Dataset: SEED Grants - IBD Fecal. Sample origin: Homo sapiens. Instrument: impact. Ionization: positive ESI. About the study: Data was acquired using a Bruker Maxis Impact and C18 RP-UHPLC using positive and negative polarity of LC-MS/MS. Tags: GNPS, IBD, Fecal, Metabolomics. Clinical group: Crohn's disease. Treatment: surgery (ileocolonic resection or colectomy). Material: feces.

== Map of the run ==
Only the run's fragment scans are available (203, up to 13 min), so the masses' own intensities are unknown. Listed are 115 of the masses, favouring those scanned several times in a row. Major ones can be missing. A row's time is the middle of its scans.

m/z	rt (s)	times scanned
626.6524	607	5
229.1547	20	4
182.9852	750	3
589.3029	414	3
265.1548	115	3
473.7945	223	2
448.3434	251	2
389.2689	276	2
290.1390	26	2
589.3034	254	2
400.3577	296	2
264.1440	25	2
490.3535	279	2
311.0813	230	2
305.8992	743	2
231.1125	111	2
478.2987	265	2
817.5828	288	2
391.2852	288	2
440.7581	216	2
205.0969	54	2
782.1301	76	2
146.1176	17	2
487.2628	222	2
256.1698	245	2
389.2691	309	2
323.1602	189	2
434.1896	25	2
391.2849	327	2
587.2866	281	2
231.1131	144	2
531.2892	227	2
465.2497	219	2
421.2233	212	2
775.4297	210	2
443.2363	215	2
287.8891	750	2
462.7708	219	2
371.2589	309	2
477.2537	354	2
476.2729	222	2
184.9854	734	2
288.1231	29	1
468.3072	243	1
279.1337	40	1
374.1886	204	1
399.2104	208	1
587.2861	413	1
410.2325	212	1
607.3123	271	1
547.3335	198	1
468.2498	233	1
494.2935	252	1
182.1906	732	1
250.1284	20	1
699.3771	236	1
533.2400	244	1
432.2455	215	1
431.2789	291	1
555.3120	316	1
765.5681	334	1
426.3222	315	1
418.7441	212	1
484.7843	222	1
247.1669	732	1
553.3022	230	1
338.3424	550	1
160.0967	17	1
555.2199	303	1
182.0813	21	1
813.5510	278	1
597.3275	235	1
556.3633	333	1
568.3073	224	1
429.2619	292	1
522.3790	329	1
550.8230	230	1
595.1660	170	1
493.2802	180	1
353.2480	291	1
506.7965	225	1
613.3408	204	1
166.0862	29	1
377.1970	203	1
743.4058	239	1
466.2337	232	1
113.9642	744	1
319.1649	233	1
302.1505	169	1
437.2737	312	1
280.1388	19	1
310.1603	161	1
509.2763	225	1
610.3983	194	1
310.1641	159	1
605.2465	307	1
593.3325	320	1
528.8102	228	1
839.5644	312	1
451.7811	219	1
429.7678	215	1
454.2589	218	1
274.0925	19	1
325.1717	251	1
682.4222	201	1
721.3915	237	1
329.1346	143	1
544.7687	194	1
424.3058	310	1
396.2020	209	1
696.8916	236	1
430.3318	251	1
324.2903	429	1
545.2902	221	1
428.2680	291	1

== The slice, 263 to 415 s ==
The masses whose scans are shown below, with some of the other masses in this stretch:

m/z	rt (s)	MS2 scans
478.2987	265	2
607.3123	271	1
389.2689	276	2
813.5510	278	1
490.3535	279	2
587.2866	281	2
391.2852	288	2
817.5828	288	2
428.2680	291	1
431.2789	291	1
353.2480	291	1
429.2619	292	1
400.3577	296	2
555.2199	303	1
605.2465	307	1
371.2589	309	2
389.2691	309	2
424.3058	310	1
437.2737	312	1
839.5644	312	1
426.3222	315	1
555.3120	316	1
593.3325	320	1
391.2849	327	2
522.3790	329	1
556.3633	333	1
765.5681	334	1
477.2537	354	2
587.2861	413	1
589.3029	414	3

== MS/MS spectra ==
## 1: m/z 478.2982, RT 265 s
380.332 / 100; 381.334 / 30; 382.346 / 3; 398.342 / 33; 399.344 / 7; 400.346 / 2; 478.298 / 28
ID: Ion formula probably C27H44NO4S+. Class: Steroids and steroid derivatives.
Assigned peaks: m/z 478.298 C27H44NO4S+ (precursor) | m/z 398.342 C27H44NO+ (SO3 lost) | m/z 380.332 C27H42N+ (H2O4S lost)

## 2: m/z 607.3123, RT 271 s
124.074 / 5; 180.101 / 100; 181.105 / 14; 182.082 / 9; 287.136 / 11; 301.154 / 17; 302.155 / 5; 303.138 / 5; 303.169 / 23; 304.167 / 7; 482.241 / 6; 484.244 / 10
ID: Likely formula C33H42N4O7 ([M+H]+, ion C33H43N4O7+). Class: Tetrapyrroles and derivatives.
Assigned peaks: m/z 484.244 C26H34N3O6+ | m/z 304.167 C16H22N3O3+ | m/z 303.169 C17H23N2O3+ | m/z 303.138 C21H19O2+ | m/z 302.155 C21H20NO+ | m/z 301.154 C17H21N2O3+ | m/z 182.082 C9H12NO3+ | m/z 180.101 C10H14NO2+

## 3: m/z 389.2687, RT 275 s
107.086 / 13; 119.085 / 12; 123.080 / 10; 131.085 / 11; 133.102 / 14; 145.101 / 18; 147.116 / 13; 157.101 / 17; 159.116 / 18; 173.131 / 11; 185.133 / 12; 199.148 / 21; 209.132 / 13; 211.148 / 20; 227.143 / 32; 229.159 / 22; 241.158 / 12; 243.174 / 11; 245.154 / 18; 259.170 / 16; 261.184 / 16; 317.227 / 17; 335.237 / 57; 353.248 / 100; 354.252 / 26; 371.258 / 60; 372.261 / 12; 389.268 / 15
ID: Composition C24H37O4+; not identified further. Class: Steroids and steroid derivatives.
Assigned peaks: m/z 389.268 C24H37O4+ (precursor) | m/z 371.258 C24H35O3+ (H2O lost) | m/z 353.248 C24H33O2+ (2 H2O lost) | m/z 335.237 C24H31O+ (3 H2O lost) | m/z 317.227 C24H29+ | m/z 261.184 C17H25O2+ | m/z 259.170 C17H23O2+ | m/z 245.154 C16H21O2+ | m/z 243.174 C17H23O+ | m/z 241.158 C17H21O+ | m/z 229.159 C16H21O+ | m/z 227.143 C16H19O+ | m/z 211.148 C16H19+ | m/z 209.132 C16H17+ | m/z 199.148 C15H19+ | m/z 185.133 C14H17+ | m/z 159.116 C12H15+ | m/z 157.101 C12H13+ | m/z 147.116 C11H15+ | m/z 145.101 C11H13+ | m/z 133.102 C10H13+ | m/z 131.085 C10H11+ | m/z 123.080 C8H11O+ | m/z 119.085 C9H11+ | m/z 107.086 C8H11+

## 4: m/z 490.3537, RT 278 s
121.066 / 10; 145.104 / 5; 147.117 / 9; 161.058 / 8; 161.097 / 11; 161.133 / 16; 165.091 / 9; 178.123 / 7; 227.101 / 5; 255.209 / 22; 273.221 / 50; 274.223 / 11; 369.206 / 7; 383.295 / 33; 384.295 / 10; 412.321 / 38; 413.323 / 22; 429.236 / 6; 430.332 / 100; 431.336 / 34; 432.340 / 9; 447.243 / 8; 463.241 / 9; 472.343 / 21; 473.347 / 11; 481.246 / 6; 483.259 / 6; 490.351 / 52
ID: Likely formula C29H47NO5 ([M+H]+, ion C29H48NO5+). Class: Steroids and steroid derivatives.
Candidates for C29H47NO5 [M+H]+, with the chance of each: 0.15 CC(=O)OC1CC(CO)CNC12OC1CC3C4CCC5CC(O)CCC5(C)C4CCC3(C)C1C2C (in silico) | 0.03 CC(=O)OC1CCC2(C)C(CCC3C2CCC2(C)C3CC3OC4(NCC(CO)CC4O)C(C)C32)C1 (in silico) | 0.82 none of these
Assigned peaks: m/z 490.351 C29H48NO5+ (precursor) | m/z 472.343 C29H46NO4+ (H2O lost) | m/z 430.332 C27H44NO3+ (C2H4O2 lost) | m/z 412.321 C27H42NO2+ (C2H6O3 lost) | m/z 383.295 C26H39O2+ | m/z 273.221 C19H29O+ | m/z 255.209 C19H27+ | m/z 178.123 C11H16NO+ | m/z 165.091 C10H13O2+ | m/z 161.133 C12H17+ | m/z 161.097 C11H13O+ | m/z 147.117 C11H15+ | m/z 121.066 C8H9O+

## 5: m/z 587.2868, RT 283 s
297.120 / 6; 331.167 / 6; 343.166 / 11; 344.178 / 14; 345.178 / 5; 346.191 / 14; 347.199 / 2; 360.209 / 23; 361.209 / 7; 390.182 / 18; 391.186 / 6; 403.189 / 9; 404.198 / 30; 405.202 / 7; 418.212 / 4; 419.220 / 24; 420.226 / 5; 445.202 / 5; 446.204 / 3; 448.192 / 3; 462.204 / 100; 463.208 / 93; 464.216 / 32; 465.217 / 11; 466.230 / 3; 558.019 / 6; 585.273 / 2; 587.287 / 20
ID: Likely formula C33H38N4O6 ([M+H]+, ion C33H39N4O6+). Class: Tetrapyrroles and derivatives.
Candidates for C33H38N4O6 [M+H]+, with the chance of each: 0.12 C=CC1=C(C)C(=O)NC1=CC1=NC(=Cc2[nH]c(CC3NC(=O)C(CC)=C3C)c(C)c2CCC(=O)O)C(CCC(=O)O)=C1C (in silico) | 0.88 none of these
Assigned peaks: m/z 587.287 C33H39N4O6+ (precursor) | m/z 464.216 C26H30N3O5+ | m/z 463.208 C26H29N3O5+• | m/z 462.204 C26H28N3O5+ | m/z 445.202 C28H29O5+ | m/z 404.198 C24H26N3O3+ | m/z 390.182 C23H24N3O3+ | m/z 361.209 C15H29N4O6+ | m/z 360.209 C23H26N3O+ | m/z 346.191 C22H24N3O+ | m/z 345.178 C14H25N4O6+ | m/z 344.178 C24H24O2+• | m/z 343.166 C19H23N2O4+ | m/z 331.167 C18H23N2O4+ | m/z 297.120 C12H17N4O5+

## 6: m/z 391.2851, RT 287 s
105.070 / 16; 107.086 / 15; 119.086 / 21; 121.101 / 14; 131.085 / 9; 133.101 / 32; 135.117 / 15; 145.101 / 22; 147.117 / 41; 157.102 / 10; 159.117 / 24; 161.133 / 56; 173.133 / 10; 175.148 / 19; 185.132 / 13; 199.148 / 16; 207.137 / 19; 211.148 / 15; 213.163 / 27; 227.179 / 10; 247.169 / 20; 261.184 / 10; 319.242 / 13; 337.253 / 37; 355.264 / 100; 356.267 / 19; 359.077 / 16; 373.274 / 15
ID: Likely formula C24H38O4 ([M+H]+, ion C24H39O4+). Class: Steroids and steroid derivatives.
Candidates, with the chance of each: 0.16 CC(CCC(=O)O)C1CCC2C3CC(=O)C4CC(O)CCC4(C)C3CCC12C as [M+H]+ | 0.06 3beta,7beta-Dihydroxychol-5-en-24-oic Acid, CC(CCC(=O)O)C1CCC2C3C(O)C=C4CC(O)CCC4(C)C3CCC12C as [M+H]+ | 0.04 Muricholic acid, CC(CCC(=O)O)C1CCC2C3C(O)C(O)C4CC(O)CCC4(C)C3CCC12C as [M+H-H2O]+ | 0.04 12alpha-hydroxy-3-oxo-5beta-cholan-24-oate, CC(CCC(=O)O)C1CCC2C3CCC4CC(=O)CCC4(C)C3CC(O)C12C as [M+H]+ | 0.70 none of these
Assigned peaks: m/z 373.274 C24H37O3+ (H2O lost) | m/z 355.264 C24H35O2+ (2 H2O lost) | m/z 337.253 C24H33O+ (3 H2O lost) | m/z 319.242 C24H31+ | m/z 261.184 C17H25O2+ | m/z 247.169 C16H23O2+ | m/z 227.179 C17H23+ | m/z 213.163 C16H21+ | m/z 211.148 C16H19+ | m/z 207.137 C13H19O2+ | m/z 199.148 C15H19+ | m/z 185.132 C14H17+ | m/z 175.148 C13H19+ | m/z 173.133 C13H17+ | m/z 161.133 C12H17+ | m/z 159.117 C12H15+ | m/z 157.102 C12H13+ | m/z 147.117 C11H15+ | m/z 145.101 C11H13+ | m/z 135.117 C10H15+ | m/z 133.101 C10H13+ | m/z 131.085 C10H11+ | m/z 121.101 C9H13+ | m/z 119.086 C9H11+ | m/z 107.086 C8H11+ | m/z 105.070 C8H9+

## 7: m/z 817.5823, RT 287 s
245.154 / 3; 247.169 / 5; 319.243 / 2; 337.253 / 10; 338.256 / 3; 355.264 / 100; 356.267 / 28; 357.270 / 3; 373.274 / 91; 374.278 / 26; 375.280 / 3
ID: Composition C48H81O10+; not identified further. Class: Steroids and steroid derivatives.
Assigned peaks: m/z 373.274 C24H37O3+ | m/z 355.264 C24H35O2+ | m/z 337.253 C24H33O+ | m/z 247.169 C16H23O2+

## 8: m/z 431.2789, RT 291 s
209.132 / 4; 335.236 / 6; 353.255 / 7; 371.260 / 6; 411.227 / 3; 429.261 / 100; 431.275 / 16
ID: Candidate ion formulas, none certain: C26H39O5+ 0.76. The first would be C26H38O5 as [M+H]+. If C26H39O5+: fragment formulas: 371.260 C24H35O3+, 335.236 C24H31O+. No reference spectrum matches.

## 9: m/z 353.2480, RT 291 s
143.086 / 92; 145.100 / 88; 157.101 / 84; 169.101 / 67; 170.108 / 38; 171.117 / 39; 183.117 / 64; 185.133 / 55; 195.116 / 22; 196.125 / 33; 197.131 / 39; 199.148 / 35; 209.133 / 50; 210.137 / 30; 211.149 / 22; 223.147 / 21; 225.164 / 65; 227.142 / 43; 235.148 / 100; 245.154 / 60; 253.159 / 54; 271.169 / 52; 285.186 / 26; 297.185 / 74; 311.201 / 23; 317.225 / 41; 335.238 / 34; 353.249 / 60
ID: Composition C24H33O2+; not identified further.
Assigned peaks: m/z 353.249 C24H33O2+ (precursor) | m/z 335.238 C24H31O+ (H2O lost) | m/z 317.225 C24H29+ (2 H2O lost) | m/z 311.201 C21H27O2+ (C3H6 lost) | m/z 297.185 C20H25O2+ (C4H8 lost) | m/z 285.186 C19H25O2+ (C5H8 lost) | m/z 271.169 C18H23O2+ (C6H10 lost) | m/z 253.159 C18H21O+ | m/z 245.154 C16H21O2+ | m/z 235.148 C18H19+ | m/z 227.142 C16H19O+ | m/z 225.164 C17H21+ | m/z 223.147 C17H19+ | m/z 211.149 C16H19+ | m/z 209.133 C16H17+ | m/z 199.148 C15H19+ | m/z 196.125 C15H16+• | m/z 195.116 C15H15+ | m/z 185.133 C14H17+ | m/z 183.117 C14H15+ | m/z 171.117 C13H15+ | m/z 170.108 C13H14+• | m/z 169.101 C13H13+ | m/z 157.101 C12H13+ | m/z 145.100 C11H13+ | m/z 143.086 C11H11+

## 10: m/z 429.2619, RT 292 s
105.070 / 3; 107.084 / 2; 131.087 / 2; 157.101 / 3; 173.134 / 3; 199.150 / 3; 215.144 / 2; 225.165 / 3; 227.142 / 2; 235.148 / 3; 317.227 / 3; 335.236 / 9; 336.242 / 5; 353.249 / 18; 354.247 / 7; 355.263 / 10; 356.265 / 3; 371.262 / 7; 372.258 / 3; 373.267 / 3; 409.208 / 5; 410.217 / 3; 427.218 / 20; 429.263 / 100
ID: Ion formula probably C24H38NaO5+. This scan alone may not settle the call.

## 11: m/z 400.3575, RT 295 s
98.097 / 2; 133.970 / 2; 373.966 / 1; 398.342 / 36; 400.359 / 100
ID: Ion formula probably C27H46NO+.

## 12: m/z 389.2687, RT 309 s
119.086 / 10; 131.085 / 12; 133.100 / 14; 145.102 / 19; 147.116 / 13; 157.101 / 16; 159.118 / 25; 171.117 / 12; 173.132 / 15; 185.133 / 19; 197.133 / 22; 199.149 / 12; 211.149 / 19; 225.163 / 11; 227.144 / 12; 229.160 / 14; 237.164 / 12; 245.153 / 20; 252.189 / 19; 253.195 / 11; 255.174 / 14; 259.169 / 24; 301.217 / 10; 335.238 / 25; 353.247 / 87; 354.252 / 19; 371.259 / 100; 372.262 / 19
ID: Likely formula C24H40O6 ([M+H-2H2O]+, ion C24H37O4+). Class: Steroids and steroid derivatives.
Candidates, with the chance of each: 0.11 3beta,7alpha,12alpha-Trihydroxychol-5-en-24-oic Acid, CC(CCC(=O)O)C1CCC2C3C(O)C=C4CC(O)CCC4(C)C3CC(O)C12C as [M+H-H2O]+ | 0.05 CC(CCC(=O)O)C1CCC2C3C(O)C(O)C4CC(O)CCC4(C)C3CC(O)C12C as [M+H-2H2O]+ | 0.04 CC(CCC(=O)O)C1CCC2C3C(=O)C(O)C4CC(O)CCC4(C)C3CCC12C as [M+H-H2O]+ | 0.80 none of these
Assigned peaks: m/z 371.259 C24H35O3+ (H2O lost) | m/z 353.247 C24H33O2+ (2 H2O lost) | m/z 335.238 C24H31O+ (3 H2O lost) | m/z 301.217 C20H29O2+ (C4H8O2 lost) | m/z 259.169 C17H23O2+ | m/z 255.174 C18H23O+ | m/z 253.195 C19H25+ | m/z 252.189 C19H24+• | m/z 245.153 C16H21O2+ | m/z 229.160 C16H21O+ | m/z 227.144 C16H19O+ | m/z 225.163 C17H21+ | m/z 211.149 C16H19+ | m/z 199.149 C15H19+ | m/z 197.133 C15H17+ | m/z 185.133 C14H17+ | m/z 173.132 C13H17+ | m/z 171.117 C13H15+ | m/z 159.118 C12H15+ | m/z 157.101 C12H13+ | m/z 147.116 C11H15+ | m/z 145.102 C11H13+ | m/z 131.085 C10H11+ | m/z 119.086 C9H11+

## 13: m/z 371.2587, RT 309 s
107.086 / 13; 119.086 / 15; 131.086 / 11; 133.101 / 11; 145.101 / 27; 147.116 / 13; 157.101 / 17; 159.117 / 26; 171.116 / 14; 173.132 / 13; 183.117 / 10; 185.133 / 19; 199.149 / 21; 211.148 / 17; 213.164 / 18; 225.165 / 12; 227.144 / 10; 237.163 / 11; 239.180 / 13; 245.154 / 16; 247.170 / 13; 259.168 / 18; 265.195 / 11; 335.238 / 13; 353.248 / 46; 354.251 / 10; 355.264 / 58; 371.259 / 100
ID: Composition C24H35O3+; not identified further. Class: Steroids and steroid derivatives. Possibly formed in the source.
Assigned peaks: m/z 371.259 C24H35O3+ (precursor) | m/z 353.248 C24H33O2+ (H2O lost) | m/z 335.238 C24H31O+ (2 H2O lost) | m/z 265.195 C20H25+ | m/z 259.168 C17H23O2+ | m/z 247.170 C16H23O2+ | m/z 245.154 C16H21O2+ | m/z 239.180 C18H23+ | m/z 237.163 C18H21+ | m/z 227.144 C16H19O+ | m/z 225.165 C17H21+ | m/z 213.164 C16H21+ | m/z 211.148 C16H19+ | m/z 199.149 C15H19+ | m/z 185.133 C14H17+ | m/z 183.117 C14H15+ | m/z 173.132 C13H17+ | m/z 171.116 C13H15+ | m/z 159.117 C12H15+ | m/z 157.101 C12H13+ | m/z 147.116 C11H15+ | m/z 145.101 C11H13+ | m/z 133.101 C10H13+ | m/z 131.086 C10H11+ | m/z 119.086 C9H11+ | m/z 107.086 C8H11+

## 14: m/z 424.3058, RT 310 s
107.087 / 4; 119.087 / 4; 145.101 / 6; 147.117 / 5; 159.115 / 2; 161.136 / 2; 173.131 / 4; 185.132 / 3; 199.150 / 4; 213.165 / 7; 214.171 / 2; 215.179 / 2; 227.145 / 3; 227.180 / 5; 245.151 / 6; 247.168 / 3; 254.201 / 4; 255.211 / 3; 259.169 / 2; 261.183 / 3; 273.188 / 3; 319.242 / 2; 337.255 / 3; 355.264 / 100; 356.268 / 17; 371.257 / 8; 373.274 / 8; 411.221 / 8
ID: Ion formula probably C24H42NO5+.

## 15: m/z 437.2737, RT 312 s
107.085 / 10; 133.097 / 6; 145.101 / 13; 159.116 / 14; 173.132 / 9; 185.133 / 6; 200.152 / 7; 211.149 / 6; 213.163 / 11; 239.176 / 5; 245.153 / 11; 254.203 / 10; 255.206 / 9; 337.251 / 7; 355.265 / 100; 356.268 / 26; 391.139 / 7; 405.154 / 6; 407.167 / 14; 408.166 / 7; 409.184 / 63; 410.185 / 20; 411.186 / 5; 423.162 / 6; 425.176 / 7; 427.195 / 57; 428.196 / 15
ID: By mass alone: 173.132 C13H17+, 145.101 C11H13+, 133.097 C5H13N2O2+, 107.085 C8H11+. No confident formula. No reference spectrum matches.

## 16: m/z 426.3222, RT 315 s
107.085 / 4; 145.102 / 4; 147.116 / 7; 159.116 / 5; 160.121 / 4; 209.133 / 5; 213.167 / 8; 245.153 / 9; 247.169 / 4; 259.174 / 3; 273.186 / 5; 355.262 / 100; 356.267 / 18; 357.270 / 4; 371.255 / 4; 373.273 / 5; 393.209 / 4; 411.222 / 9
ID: cholic acid, CC(CCC(=O)O)C1CCC2C3C(O)CC4CC(O)CCC4(C)C3CC(O)C12C or a close isomer (C24H40O5, [M+NH4]+). Class: Steroids and steroid derivatives.
Candidates for C24H40O5 [M+NH4]+, with the chance of each: 0.42 cholic acid, CC(CCC(=O)O)C1CCC2C3C(O)CC4CC(O)CCC4(C)C3CC(O)C12C | 0.06 CC(CCC(=O)O)C1C(O)CC2C3C(O)CC4CCCCC4(C)C3CC(O)C21C | 0.06 CC(CCC(=O)O)C1CC(O)C2C3CCC4CC(O)CCC4(C)C3C(O)CC12C | 0.05 avicholic acid, CC(CCC(=O)O)C1C(O)CC2C3C(O)CC4CC(O)CCC4(C)C3CCC21C | 0.03 CC(CCC(=O)O)C1CCC2C3C(O)CC4CC(O)CCC4(C)C3C(O)CC12C | 0.38 none of these
Assigned peaks: m/z 373.273 C24H37O3+ (2 H2O + NH3 lost) | m/z 355.262 C24H35O2+ | m/z 209.133 C16H17+ | m/z 159.116 C12H15+ | m/z 147.116 C11H15+

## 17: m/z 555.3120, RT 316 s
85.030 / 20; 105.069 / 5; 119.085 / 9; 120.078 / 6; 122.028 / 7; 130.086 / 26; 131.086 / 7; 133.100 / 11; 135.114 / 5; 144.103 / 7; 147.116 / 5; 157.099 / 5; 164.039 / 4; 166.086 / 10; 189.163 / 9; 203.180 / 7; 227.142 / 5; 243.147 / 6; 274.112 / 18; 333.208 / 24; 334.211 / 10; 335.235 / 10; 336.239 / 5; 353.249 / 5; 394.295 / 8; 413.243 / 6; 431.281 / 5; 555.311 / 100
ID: By mass alone: 131.086 C10H11+, 119.085 C9H11+, 105.069 C8H9+. No confident formula. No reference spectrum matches.

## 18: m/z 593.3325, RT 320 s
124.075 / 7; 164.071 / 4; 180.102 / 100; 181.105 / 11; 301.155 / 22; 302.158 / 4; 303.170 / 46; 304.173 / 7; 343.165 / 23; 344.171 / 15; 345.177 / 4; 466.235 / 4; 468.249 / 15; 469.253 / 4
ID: Likely formula C33H44N4O6 ([M+H]+, ion C33H45N4O6+). Class: Tetrapyrroles and derivatives.
Candidates for C33H44N4O6 [M+H]+, with the chance of each: 0.47 Urobilinogen, CCC1=C(C)C(Cc2[nH]c(Cc3[nH]c(CC4NC(=O)C(C)=C4CC)c(C)c3CCC(=O)O)c(CCC(=O)O)c2C)NC1=O | 0.14 CCC1=C(C)C(Cc2[nH]c(Cc3[nH]c(CC4NC(=O)C(CC)=C4C)c(C)c3CCC(=O)O)c(CCC(=O)O)c2C)NC1=O | 0.39 none of these
Assigned peaks: m/z 468.249 C26H34N3O5+ | m/z 344.171 C14H24N4O6+• | m/z 343.165 C19H23N2O4+ | m/z 303.170 C17H23N2O3+ | m/z 301.155 C17H21N2O3+ | m/z 180.102 C10H14NO2+ | m/z 124.075 C7H10NO+

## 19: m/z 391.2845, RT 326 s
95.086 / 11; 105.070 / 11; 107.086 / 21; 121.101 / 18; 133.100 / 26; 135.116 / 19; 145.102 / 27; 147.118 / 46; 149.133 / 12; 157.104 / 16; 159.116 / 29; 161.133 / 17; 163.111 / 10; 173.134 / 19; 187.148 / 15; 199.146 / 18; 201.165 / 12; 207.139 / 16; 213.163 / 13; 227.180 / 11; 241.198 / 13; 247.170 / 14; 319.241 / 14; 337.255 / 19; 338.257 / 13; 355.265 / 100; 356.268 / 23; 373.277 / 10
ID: Likely formula C24H38O4 ([M+H]+, ion C24H39O4+). Class: Steroids and steroid derivatives.
Candidates, with the chance of each: 0.16 CC(CCC(=O)O)C1CCC2C3CC(=O)C4CC(O)CCC4(C)C3CCC12C as [M+H]+ | 0.06 3beta,7beta-Dihydroxychol-5-en-24-oic Acid, CC(CCC(=O)O)C1CCC2C3C(O)C=C4CC(O)CCC4(C)C3CCC12C as [M+H]+ | 0.04 Muricholic acid, CC(CCC(=O)O)C1CCC2C3C(O)C(O)C4CC(O)CCC4(C)C3CCC12C as [M+H-H2O]+ | 0.04 12alpha-hydroxy-3-oxo-5beta-cholan-24-oate, CC(CCC(=O)O)C1CCC2C3CCC4CC(=O)CCC4(C)C3CC(O)C12C as [M+H]+ | 0.70 none of these
Assigned peaks: m/z 355.265 C24H35O2+ (2 H2O lost) | m/z 319.241 C24H31+ | m/z 247.170 C16H23O2+ | m/z 227.180 C17H23+ | m/z 213.163 C16H21+ | m/z 207.139 C13H19O2+ | m/z 201.165 C15H21+ | m/z 187.148 C14H19+ | m/z 163.111 C11H15O+ | m/z 161.133 C12H17+ | m/z 159.116 C12H15+ | m/z 149.133 C11H17+ | m/z 147.118 C11H15+ | m/z 145.102 C11H13+ | m/z 121.101 C9H13+ | m/z 107.086 C8H11+ | m/z 105.070 C8H9+ | m/z 95.086 C7H11+

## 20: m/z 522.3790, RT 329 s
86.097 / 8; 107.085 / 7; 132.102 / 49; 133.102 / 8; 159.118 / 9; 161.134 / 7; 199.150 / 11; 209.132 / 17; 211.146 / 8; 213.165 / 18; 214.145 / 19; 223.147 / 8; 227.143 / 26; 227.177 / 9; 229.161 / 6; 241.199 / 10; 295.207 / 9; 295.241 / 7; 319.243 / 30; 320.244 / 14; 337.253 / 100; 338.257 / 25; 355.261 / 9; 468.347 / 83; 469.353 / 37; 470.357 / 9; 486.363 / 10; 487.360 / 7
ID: Composition C30H52NO6+; not identified further. Class: Steroids and steroid derivatives.
Assigned peaks: m/z 468.347 C30H46NO3+ (3 H2O lost) | m/z 227.143 C16H19O+ | m/z 214.145 C11H20NO3+ | m/z 213.165 C16H21+ | m/z 209.132 C16H17+ | m/z 159.118 C12H15+ | m/z 132.102 C6H14NO2+ | m/z 107.085 C8H11+ | m/z 86.097 C5H12N+

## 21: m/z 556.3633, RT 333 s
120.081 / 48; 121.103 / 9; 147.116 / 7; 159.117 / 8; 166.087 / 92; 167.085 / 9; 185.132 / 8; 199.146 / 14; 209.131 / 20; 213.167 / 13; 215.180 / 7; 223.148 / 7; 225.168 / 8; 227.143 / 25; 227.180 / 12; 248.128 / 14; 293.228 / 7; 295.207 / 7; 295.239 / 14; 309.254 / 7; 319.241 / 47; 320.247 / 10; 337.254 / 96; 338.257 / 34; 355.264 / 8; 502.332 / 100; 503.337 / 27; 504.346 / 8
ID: Level 2: Phe-CA | C33H49NO6 | [M+H]+ | CC(CCC(=O)NC(Cc1ccccc1)C(=O)O)C1CCC2C3C(O)CC4CC(O)CCC4(C)C3CC(O)C12C.
Assigned peaks: m/z 502.332 C33H44NO3+ (3 H2O lost) | m/z 355.264 C24H35O2+ | m/z 337.254 C24H33O+ | m/z 319.241 C24H31+ | m/z 295.207 C21H27O+ | m/z 293.228 C22H29+ | m/z 248.128 C14H18NO3+ (*C(C)CCC(=O)NC(Cc1ccccc1)C(=O)O) | m/z 227.180 C17H23+ | m/z 227.143 C16H19O+ | m/z 223.148 C17H19+ | m/z 185.132 C14H17+ | m/z 167.085 C13H11+ | m/z 166.087 C9H12NO2+ (*NC(Cc1ccccc1)C(=O)O) | m/z 159.117 C12H15+ | m/z 120.081 C8H10N+ phenylalanine immonium

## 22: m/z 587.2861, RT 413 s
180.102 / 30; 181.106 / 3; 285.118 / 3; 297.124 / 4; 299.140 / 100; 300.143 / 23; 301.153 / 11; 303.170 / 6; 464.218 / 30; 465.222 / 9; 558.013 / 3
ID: Likely formula C33H38N4O6 ([M+H]+, ion C33H39N4O6+). Class: Tetrapyrroles and derivatives.
Candidates for C33H38N4O6 [M+H]+, with the chance of each: 0.44 C=CC1=C(C)C(=Cc2[nH]c(Cc3[nH]c(CC4NC(=O)C(C)=C4C=C)c(C)c3CCC(=O)O)c(CCC(=O)O)c2C)NC1=O | 0.56 none of these
Assigned peaks: m/z 464.218 C26H30N3O5+ | m/z 303.170 C17H23N2O3+ | m/z 301.153 C14H23NO6+• | m/z 299.140 C17H19N2O3+ | m/z 180.102 C10H14NO2+

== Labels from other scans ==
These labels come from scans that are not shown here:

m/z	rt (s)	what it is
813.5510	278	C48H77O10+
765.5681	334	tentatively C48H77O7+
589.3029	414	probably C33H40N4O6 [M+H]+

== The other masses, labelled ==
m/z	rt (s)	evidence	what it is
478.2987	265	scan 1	tentatively C27H44NO4S+
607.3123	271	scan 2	probably C33H42N4O7 [M+H]+
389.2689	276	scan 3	C24H37O4+
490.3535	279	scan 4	probably C29H47NO5 [M+H]+
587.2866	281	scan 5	probably C33H38N4O6 [M+H]+
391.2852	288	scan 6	probably C24H38O4 [M+H]+
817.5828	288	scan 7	C48H81O10+
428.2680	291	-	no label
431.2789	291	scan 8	no label
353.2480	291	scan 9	C24H33O2+
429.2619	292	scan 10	tentatively C24H38NaO5+
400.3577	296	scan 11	tentatively C27H46NO+
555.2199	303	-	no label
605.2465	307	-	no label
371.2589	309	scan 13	C24H35O3+
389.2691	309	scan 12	probably C24H40O6 [M+H-2H2O]+
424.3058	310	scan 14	tentatively C24H42NO5+
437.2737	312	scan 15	no label
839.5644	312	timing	probably [2M+Na]+ of the molecule that gives 426.3222 (cholic acid or an isomer)
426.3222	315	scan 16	cholic acid or an isomer, C24H40O5 [M+NH4]+
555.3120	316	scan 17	no label
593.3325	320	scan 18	probably C33H44N4O6 [M+H]+
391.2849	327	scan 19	probably C24H38O4 [M+H]+
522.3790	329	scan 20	C30H52NO6+
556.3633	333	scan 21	putatively Phe-CA, C33H49NO6 [M+H]+
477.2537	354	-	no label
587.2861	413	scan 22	probably C33H38N4O6 [M+H]+

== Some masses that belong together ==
- At 315 s, 2 masses probably come from one molecule, cholic acid or an isomer (C24H40O5): 426.3222 [M+NH4]+ and 839.5644 [2M+Na]+.